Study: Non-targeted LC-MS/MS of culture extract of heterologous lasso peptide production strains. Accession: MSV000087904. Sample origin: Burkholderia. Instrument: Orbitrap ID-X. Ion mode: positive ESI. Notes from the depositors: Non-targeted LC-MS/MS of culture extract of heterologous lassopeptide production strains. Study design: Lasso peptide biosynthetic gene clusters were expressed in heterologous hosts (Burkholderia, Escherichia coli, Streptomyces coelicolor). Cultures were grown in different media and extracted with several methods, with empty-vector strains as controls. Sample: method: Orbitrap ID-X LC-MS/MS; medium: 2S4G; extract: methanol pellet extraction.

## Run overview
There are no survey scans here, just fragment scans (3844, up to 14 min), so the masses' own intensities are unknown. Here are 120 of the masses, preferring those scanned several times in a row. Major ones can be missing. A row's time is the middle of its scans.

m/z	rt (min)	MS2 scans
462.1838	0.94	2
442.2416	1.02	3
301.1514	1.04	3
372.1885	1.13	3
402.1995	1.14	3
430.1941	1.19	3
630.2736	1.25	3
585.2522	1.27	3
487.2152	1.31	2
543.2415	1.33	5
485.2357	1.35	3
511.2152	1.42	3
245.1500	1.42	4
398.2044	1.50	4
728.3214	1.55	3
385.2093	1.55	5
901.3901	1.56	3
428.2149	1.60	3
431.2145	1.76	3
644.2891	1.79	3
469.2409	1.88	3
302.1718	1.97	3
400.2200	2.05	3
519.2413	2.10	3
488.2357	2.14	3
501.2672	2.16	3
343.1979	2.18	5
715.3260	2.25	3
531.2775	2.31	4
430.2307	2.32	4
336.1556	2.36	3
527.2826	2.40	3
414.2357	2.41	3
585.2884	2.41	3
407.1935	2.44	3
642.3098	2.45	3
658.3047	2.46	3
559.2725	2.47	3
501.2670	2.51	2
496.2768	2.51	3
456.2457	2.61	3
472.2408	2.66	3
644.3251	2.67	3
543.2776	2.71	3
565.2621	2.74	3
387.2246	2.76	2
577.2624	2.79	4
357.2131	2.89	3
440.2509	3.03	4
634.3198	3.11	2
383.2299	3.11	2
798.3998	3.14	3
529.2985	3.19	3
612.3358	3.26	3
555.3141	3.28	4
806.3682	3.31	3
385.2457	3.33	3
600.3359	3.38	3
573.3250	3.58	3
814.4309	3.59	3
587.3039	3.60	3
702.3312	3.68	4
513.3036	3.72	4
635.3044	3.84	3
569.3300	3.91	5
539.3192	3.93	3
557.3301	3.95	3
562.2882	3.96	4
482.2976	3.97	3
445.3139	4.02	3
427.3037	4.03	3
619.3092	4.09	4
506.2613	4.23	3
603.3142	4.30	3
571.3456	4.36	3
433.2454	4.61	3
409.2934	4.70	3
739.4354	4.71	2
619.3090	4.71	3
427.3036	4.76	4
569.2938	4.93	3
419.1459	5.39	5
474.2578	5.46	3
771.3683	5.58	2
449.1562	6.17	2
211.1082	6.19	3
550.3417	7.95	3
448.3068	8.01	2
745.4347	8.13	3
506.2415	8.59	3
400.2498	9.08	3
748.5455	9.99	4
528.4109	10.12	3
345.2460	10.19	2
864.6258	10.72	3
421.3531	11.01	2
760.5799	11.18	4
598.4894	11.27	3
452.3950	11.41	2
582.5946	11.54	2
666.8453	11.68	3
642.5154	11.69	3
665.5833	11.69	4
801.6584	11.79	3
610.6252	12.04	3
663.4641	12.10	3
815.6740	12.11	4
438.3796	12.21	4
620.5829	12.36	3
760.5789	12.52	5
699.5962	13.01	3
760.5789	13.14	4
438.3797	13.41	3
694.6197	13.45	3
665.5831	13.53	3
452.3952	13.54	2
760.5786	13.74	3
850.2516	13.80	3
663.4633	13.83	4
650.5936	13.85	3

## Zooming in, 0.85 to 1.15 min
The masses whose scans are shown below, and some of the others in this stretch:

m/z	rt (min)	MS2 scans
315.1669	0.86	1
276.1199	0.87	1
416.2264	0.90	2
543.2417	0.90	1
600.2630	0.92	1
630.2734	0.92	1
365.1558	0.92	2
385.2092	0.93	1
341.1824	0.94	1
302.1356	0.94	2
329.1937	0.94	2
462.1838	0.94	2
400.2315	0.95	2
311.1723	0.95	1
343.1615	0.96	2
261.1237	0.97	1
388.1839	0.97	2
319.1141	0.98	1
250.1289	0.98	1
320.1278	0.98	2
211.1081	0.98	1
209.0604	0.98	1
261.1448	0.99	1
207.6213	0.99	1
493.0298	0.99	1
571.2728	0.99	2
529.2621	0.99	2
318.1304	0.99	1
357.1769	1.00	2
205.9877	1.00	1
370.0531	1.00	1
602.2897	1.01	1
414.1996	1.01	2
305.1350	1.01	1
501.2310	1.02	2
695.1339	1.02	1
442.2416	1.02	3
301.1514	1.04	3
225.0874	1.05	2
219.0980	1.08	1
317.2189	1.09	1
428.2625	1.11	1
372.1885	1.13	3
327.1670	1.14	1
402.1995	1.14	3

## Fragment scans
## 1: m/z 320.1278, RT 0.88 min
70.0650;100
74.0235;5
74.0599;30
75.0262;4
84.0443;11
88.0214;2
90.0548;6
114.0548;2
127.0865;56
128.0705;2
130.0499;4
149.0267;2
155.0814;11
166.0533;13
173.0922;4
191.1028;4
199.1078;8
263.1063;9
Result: Ion C12H22N3O5S+, likely [M+H]+ of C12H21N3O5S; structure open. Class: Polypeptides.
Ranked candidates for C12H21N3O5S [M+H]+:
CS(=O)CCC(NC(=O)C1CCCN1C(=O)CN)C(=O)O (in silico): 0.22
something else: 0.78
Peak assignments:
70.0650 C4H8N+
74.0235 C2H4NO2+
74.0599 C3H8NO+
84.0443 C4H6NO+
90.0548 C3H8NO2+
127.0865 C6H11N2O+
130.0499 C5H8NO3+
155.0814 C7H11N2O2+
166.0533 C5H12NO3S+
199.1078 C9H15N2O3+
263.1063 C10H19N2O4S+

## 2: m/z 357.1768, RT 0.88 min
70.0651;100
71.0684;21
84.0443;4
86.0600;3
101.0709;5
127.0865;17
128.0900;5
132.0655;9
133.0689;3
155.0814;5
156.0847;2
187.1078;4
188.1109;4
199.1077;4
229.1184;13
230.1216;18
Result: Low-mass fragments fit 155.0814 C7H11N2O2+, 132.0655 C5H10NO3+, 127.0865 C6H11N2O+, 70.0651 C4H8N+. Possible markers: 70.0651 (proline immonium).

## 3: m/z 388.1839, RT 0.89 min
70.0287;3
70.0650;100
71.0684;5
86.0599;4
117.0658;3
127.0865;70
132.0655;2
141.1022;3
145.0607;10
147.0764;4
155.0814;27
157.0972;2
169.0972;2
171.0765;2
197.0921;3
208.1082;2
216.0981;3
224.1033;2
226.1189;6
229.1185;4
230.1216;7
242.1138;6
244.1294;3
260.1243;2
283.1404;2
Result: Ion C15H26N5O7+, likely [M+H]+ of C15H25N5O7; structure open.
Peak assignments:
70.0650 C4H8N+
127.0865 C6H11N2O+
145.0607 C5H9N2O3+
155.0814 C7H11N2O2+
226.1189 C10H16N3O3+
229.1185 C10H17N2O4+
242.1138 C10H16N3O4+

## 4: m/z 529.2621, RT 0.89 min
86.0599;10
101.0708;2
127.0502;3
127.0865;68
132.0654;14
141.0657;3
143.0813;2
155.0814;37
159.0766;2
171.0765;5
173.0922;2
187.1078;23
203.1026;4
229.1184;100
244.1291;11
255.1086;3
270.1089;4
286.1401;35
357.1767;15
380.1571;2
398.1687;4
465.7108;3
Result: Ion C22H37N6O9+, likely [M+H]+ of C22H36N6O9; structure open.
Peak assignments:
86.0599 C4H8NO+
127.0865 C6H11N2O+
132.0654 C5H10NO3+
155.0814 C7H11N2O2+
171.0765 C7H11N2O3+
187.1078 C8H15N2O3+
203.1026 C8H15N2O4+
229.1184 C10H17N2O4+
244.1291 C10H18N3O4+
270.1089 C11H16N3O5+
286.1401 C12H20N3O5+
357.1767 C15H25N4O6+

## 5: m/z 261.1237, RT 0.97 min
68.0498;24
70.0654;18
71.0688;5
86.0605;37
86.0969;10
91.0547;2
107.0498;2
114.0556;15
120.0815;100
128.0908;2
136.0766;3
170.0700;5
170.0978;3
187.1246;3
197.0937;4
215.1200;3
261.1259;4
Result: Ion C14H17N2O3+, likely [M+H]+ of C14H16N2O3; structure open. Class: Carboxylic acids and derivatives.
Peak assignments:
68.0498 C4H6N+
70.0654 C4H8N+
86.0605 C4H8NO+
86.0969 C5H12N+
114.0556 C5H8NO2+
120.0815 C8H10N+
261.1259 precursor

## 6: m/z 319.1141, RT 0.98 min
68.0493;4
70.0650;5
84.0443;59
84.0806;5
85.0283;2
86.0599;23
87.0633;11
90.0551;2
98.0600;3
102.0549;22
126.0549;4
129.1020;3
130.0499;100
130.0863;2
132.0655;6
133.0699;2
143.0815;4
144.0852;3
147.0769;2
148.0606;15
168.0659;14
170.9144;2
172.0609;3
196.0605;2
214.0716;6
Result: Ion C12H19N2O8+, likely [M+H]+ of C12H18N2O8; structure open. Class: Carboxylic acids and derivatives.
Ranked candidates for C12H18N2O8 [M+H]+:
CC(=O)NC(CCC(=O)NC(CCC(=O)O)C(=O)O)C(=O)O (in silico): 0.19
CC(=O)NC(CCC(=O)O)C(=O)NC(CCC(=O)O)C(=O)O: 0.04
something else: 0.77
Peak assignments:
70.0650 C4H8N+
84.0443 C4H6NO+
84.0806 C5H10N+
86.0599 C4H8NO+
102.0549 C4H8NO2+
130.0499 C5H8NO3+
132.0655 C5H10NO3+
143.0815 C6H11N2O2+
148.0606 C5H10NO4+
168.0659 C8H10NO3+
214.0716 C9H12NO5+

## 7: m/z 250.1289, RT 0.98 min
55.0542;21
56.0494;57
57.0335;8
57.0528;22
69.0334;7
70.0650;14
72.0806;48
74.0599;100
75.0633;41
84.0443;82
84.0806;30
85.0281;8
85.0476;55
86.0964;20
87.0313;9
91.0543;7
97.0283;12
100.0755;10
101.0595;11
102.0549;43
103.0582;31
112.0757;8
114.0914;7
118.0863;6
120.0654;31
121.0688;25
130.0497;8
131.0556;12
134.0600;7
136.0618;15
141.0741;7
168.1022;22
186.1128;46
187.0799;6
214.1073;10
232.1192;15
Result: Ion C10H20NO6+, likely [M+H]+ of C10H19NO6; structure open. Class: Carboxylic acids and derivatives.
Ranked candidates for C10H19NO6 [M+H]+:
Conagenin, CC(O)C(C)C(O)C(=O)NC(C)(CO)C(=O)O: 0.18
CC(C)C(NC(=O)C(O)C(O)C(C)O)C(=O)O (in silico): 0.05
CC(C)C(NC(=O)CC(O)C(O)CO)C(=O)O (in silico): 0.05
something else: 0.72
Peak assignments:
55.0542 C4H7+
56.0494 C3H6N+
57.0335 C3H5O+
69.0334 C4H5O+
70.0650 C4H8N+
72.0806 C4H10N+
74.0599 C3H8NO+
84.0443 C4H6NO+
84.0806 C5H10N+
85.0281 C4H5O2+
86.0964 C5H12N+
91.0543 C7H7+
97.0283 C5H5O2+
100.0755 C5H10NO+
101.0595 C5H9O2+
102.0549 C4H8NO2+
112.0757 C6H10NO+
114.0914 C6H12NO+
118.0863 C5H12NO2+
120.0654 C4H10NO3+
130.0497 C5H8NO3+
134.0600 C8H8NO+
168.1022 C9H14NO2+
186.1128 C9H16NO3+
214.1073 C10H16NO4+

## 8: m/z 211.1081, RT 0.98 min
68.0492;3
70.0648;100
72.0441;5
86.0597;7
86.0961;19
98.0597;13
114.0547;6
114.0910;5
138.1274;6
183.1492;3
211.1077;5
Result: Ion formula C10H15N2O3+; adduct and structure open. Class: Carboxylic acids and derivatives.
Peak assignments:
70.0648 C4H8N+
72.0441 C3H6NO+
86.0597 C4H8NO+
86.0961 C5H12N+
98.0597 C5H8NO+
114.0547 C5H8NO2+
114.0910 C6H12NO+
211.1077 precursor

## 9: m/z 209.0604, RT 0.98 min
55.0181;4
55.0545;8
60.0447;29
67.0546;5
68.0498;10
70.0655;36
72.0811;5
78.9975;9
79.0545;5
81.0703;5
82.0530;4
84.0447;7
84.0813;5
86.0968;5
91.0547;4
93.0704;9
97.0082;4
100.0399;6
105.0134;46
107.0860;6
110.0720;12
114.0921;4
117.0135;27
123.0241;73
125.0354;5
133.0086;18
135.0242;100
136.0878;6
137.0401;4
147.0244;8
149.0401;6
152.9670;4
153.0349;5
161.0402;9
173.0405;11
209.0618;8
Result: Low-mass fragments fit 100.0399 C4H6NO2+, 86.0968 C5H12N+, 84.0813 C5H10N+, 84.0447 C4H6NO+, 72.0811 C4H10N+, 70.0655 C4H8N+, 68.0498 C4H6N+, 60.0447 C2H6NO+, 55.0545 C4H7+. Possible markers: 70.0655 (proline immonium).

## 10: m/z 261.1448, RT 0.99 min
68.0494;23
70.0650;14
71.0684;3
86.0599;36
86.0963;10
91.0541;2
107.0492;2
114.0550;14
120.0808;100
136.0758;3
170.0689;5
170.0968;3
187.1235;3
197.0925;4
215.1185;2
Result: Best ion formula, uncertain: C11H21N2O5+. This spectrum alone may not be enough to confirm it.
Peak assignments:
68.0494 C4H6N+
70.0650 C4H8N+
86.0599 C4H8NO+
86.0963 C5H12N+
114.0550 C5H8NO2+
120.0808 C8H10N+

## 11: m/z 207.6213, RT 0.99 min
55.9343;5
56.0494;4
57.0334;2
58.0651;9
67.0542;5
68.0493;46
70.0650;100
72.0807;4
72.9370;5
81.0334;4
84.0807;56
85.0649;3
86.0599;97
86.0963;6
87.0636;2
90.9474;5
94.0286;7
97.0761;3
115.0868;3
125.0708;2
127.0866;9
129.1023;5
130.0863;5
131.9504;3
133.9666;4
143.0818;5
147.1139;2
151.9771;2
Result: No confident match or formula.

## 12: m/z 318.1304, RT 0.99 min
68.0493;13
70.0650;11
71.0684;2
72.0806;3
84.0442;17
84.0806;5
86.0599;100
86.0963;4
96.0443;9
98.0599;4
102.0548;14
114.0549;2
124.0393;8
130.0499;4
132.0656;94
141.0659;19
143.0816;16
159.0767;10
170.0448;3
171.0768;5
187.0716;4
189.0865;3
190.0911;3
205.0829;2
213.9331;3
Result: Ion C12H20N3O7+, likely [M+H]+ of C12H19N3O7; structure open. Class: Carboxylic acids and derivatives.
Ranked candidates for C12H19N3O7 [M+H]+:
NCC(=O)NC(CCC(=O)O)C(=O)N1CC(O)CC1C(=O)O (in silico): 0.13
NC(CCC(=O)O)C(=O)NCC(=O)N1CC(O)CC1C(=O)O (in silico): 0.03
something else: 0.84
Peak assignments:
68.0493 C4H6N+
70.0650 C4H8N+
84.0442 C4H6NO+
84.0806 C5H10N+
86.0599 C4H8NO+
86.0963 C5H12N+
96.0443 C5H6NO+
98.0599 C5H8NO+
102.0548 C4H8NO2+
124.0393 C6H6NO2+
132.0656 C5H10NO3+
141.0659 C6H9N2O2+
143.0816 C6H11N2O2+
159.0767 C6H11N2O3+
171.0768 C7H11N2O3+
187.0716 C7H11N2O4+

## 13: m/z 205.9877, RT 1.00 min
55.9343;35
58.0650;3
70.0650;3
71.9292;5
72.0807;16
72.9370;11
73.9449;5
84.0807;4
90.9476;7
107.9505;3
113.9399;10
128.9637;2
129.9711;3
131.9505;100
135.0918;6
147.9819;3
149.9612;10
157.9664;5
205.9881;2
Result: Likely inorganic or metal-containing ion.

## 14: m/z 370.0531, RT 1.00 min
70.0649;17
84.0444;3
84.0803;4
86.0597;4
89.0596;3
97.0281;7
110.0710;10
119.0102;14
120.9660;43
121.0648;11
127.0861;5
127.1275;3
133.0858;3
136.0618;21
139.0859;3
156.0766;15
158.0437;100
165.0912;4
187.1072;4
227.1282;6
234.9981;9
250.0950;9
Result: [M+Na]+ of C10H14N5O7P; best candidate, uncertain: adenosine 5'-monophosphate, Nc1ncnc2c1ncn2C1OC(COP(=O)(O)O)C(O)C1O. Class: Purine nucleotides.
Ranked candidates for C10H14N5O7P [M+Na]+:
adenosine 5'-monophosphate, Nc1ncnc2c1ncn2C1OC(COP(=O)(O)O)C(O)C1O: 0.67
3'-AMP, Nc1ncnc2c1ncn2C1OC(CO)C(OP(=O)(O)O)C1O: 0.03
something else: 0.30
Peak assignments:
70.0649 C4H8N+
86.0597 C4H8NO+
97.0281 C5H5O2+
110.0710 C5H8N3+
119.0102 C5H4NaO2+
127.0861 C6H11N2O+
136.0618 C5H6N5+
156.0766 C6H10N3O2+
158.0437 C5H5N5Na+

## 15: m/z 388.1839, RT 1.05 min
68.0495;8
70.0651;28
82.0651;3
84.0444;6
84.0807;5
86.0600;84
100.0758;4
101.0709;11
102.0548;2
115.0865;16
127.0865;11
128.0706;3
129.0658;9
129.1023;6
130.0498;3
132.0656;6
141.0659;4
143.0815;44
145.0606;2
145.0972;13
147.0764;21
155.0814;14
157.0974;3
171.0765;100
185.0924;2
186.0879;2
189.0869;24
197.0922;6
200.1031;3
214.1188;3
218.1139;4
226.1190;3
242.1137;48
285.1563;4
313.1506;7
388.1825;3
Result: Best ion formula, uncertain: C15H26N5O7+.
Peak assignments:
68.0495 C4H6N+
70.0651 C4H8N+
84.0444 C4H6NO+
84.0807 C5H10N+
86.0600 C4H8NO+
101.0709 C4H9N2O+
115.0865 C5H11N2O+
127.0865 C6H11N2O+
129.0658 C5H9N2O2+
129.1023 C6H13N2O+
132.0656 C5H10NO3+
143.0815 C6H11N2O2+
145.0972 C6H13N2O2+
147.0764 C5H11N2O3+
155.0814 C7H11N2O2+
171.0765 C7H11N2O3+
189.0869 C7H13N2O4+
197.0922 C9H13N2O3+
218.1139 C8H16N3O4+
242.1137 C10H16N3O4+
313.1506 C13H21N4O5+
388.1825 precursor

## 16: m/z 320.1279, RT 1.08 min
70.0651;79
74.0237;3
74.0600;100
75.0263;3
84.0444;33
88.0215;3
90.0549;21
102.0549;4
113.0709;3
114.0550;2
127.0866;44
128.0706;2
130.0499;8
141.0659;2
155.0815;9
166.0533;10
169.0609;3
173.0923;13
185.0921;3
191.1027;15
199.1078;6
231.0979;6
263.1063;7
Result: Ion C12H22N3O5S+, likely [M+H]+ of C12H21N3O5S; structure open. A better scan would help confirm this.
Peak assignments:
70.0651 C4H8N+
74.0600 C3H8NO+
84.0444 C4H6NO+
90.0549 C3H8NO2+
127.0866 C6H11N2O+
130.0499 C5H8NO3+
155.0815 C7H11N2O2+
166.0533 C5H12NO3S+
173.0923 C7H13N2O3+
191.1027 C7H15N2O4+
199.1078 C9H15N2O3+
231.0979 C9H15N2O5+
263.1063 C10H19N2O4S+

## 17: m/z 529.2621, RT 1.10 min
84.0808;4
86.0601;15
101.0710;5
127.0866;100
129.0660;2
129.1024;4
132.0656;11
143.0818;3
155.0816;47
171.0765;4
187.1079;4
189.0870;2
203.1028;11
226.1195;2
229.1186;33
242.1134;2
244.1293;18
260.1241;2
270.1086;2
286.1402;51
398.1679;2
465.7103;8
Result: Ion C22H37N6O9+, likely [M+H]+ of C22H36N6O9; structure open.
Peak assignments:
86.0601 C4H8NO+
101.0710 C4H9N2O+
127.0866 C6H11N2O+
129.1024 C6H13N2O+
132.0656 C5H10NO3+
155.0816 C7H11N2O2+
187.1079 C8H15N2O3+
203.1028 C8H15N2O4+
229.1186 C10H17N2O4+
244.1293 C10H18N3O4+
286.1402 C12H20N3O5+

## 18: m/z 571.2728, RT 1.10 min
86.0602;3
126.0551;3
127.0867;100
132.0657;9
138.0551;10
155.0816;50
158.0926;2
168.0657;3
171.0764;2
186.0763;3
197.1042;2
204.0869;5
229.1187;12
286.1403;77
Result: Best ion formula, uncertain: C24H39N6O10+. This ion alone may not settle the call.
Peak assignments:
127.0867 C6H11N2O+
132.0657 C5H10NO3+
138.0551 C7H8NO2+
155.0816 C7H11N2O2+
204.0869 C8H14NO5+
286.1403 C12H20N3O5+

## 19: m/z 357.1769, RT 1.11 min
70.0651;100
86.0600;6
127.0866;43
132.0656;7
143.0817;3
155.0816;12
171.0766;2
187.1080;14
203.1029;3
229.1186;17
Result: Ion C15H25N4O6+, likely [M+H]+ of C15H24N4O6; structure open.
Ranked candidates for C15H24N4O6 [M+H]+:
CC(NC(=O)C1CCCN1C(=O)CNC(=O)C1CC(O)CN1)C(=O)O (in silico): 0.18
something else: 0.82
Peak assignments:
70.0651 C4H8N+
86.0600 C4H8NO+
127.0866 C6H11N2O+
132.0656 C5H10NO3+
155.0816 C7H11N2O2+
187.1080 C8H15N2O3+
229.1186 C10H17N2O4+

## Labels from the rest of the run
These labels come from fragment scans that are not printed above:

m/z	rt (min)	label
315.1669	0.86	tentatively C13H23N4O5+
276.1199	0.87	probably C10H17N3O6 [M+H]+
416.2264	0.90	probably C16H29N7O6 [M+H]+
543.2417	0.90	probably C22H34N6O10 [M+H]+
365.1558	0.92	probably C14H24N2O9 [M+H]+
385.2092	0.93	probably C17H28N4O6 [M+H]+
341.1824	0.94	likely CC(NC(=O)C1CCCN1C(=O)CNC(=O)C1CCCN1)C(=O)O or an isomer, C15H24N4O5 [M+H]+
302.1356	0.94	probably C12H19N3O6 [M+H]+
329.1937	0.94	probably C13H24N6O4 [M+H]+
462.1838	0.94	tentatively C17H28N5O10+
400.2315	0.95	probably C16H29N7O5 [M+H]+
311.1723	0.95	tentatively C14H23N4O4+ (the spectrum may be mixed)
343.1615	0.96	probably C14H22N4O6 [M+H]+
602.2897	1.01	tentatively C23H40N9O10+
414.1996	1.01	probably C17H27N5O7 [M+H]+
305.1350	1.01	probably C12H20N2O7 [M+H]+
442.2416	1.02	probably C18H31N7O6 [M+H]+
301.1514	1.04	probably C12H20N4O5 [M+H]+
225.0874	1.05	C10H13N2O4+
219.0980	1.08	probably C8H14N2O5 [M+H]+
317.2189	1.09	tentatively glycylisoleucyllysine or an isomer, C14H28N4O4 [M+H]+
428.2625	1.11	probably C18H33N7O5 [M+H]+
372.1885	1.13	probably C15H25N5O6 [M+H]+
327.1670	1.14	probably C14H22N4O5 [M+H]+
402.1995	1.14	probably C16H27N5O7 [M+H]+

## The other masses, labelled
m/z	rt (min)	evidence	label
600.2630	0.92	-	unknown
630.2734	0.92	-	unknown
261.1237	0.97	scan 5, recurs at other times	probably C14H16N2O3 [M+H]+ (perhaps background, or a peak's tail)
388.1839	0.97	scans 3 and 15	probably C15H25N5O7 [M+H]+
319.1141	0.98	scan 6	probably C12H18N2O8 [M+H]+
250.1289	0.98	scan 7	probably C10H19NO6 [M+H]+
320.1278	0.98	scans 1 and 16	probably C12H21N3O5S [M+H]+
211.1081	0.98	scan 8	C10H15N2O3+
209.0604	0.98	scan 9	unknown
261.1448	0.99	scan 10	tentatively C11H21N2O5+
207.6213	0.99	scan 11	unknown
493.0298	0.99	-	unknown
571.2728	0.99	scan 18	tentatively C24H39N6O10+
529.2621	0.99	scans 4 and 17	probably C22H36N6O9 [M+H]+
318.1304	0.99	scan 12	probably C12H19N3O7 [M+H]+
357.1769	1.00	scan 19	probably C15H24N4O6 [M+H]+
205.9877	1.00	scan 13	probably an inorganic or metal-containing ion
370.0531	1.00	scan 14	tentatively adenosine 5'-monophosphate, C10H14N5O7P [M+Na]+
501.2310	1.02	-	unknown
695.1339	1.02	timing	probably [2M+H]+ of the molecule that gives 370.0531 (tentatively adenosine 5'-monophosphate)

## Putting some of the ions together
- At 1.00 min, 2 masses probably come from one molecule, tentatively adenosine 5'-monophosphate (C10H14N5O7P): 370.0531 [M+Na]+ and 695.1339 [2M+H]+.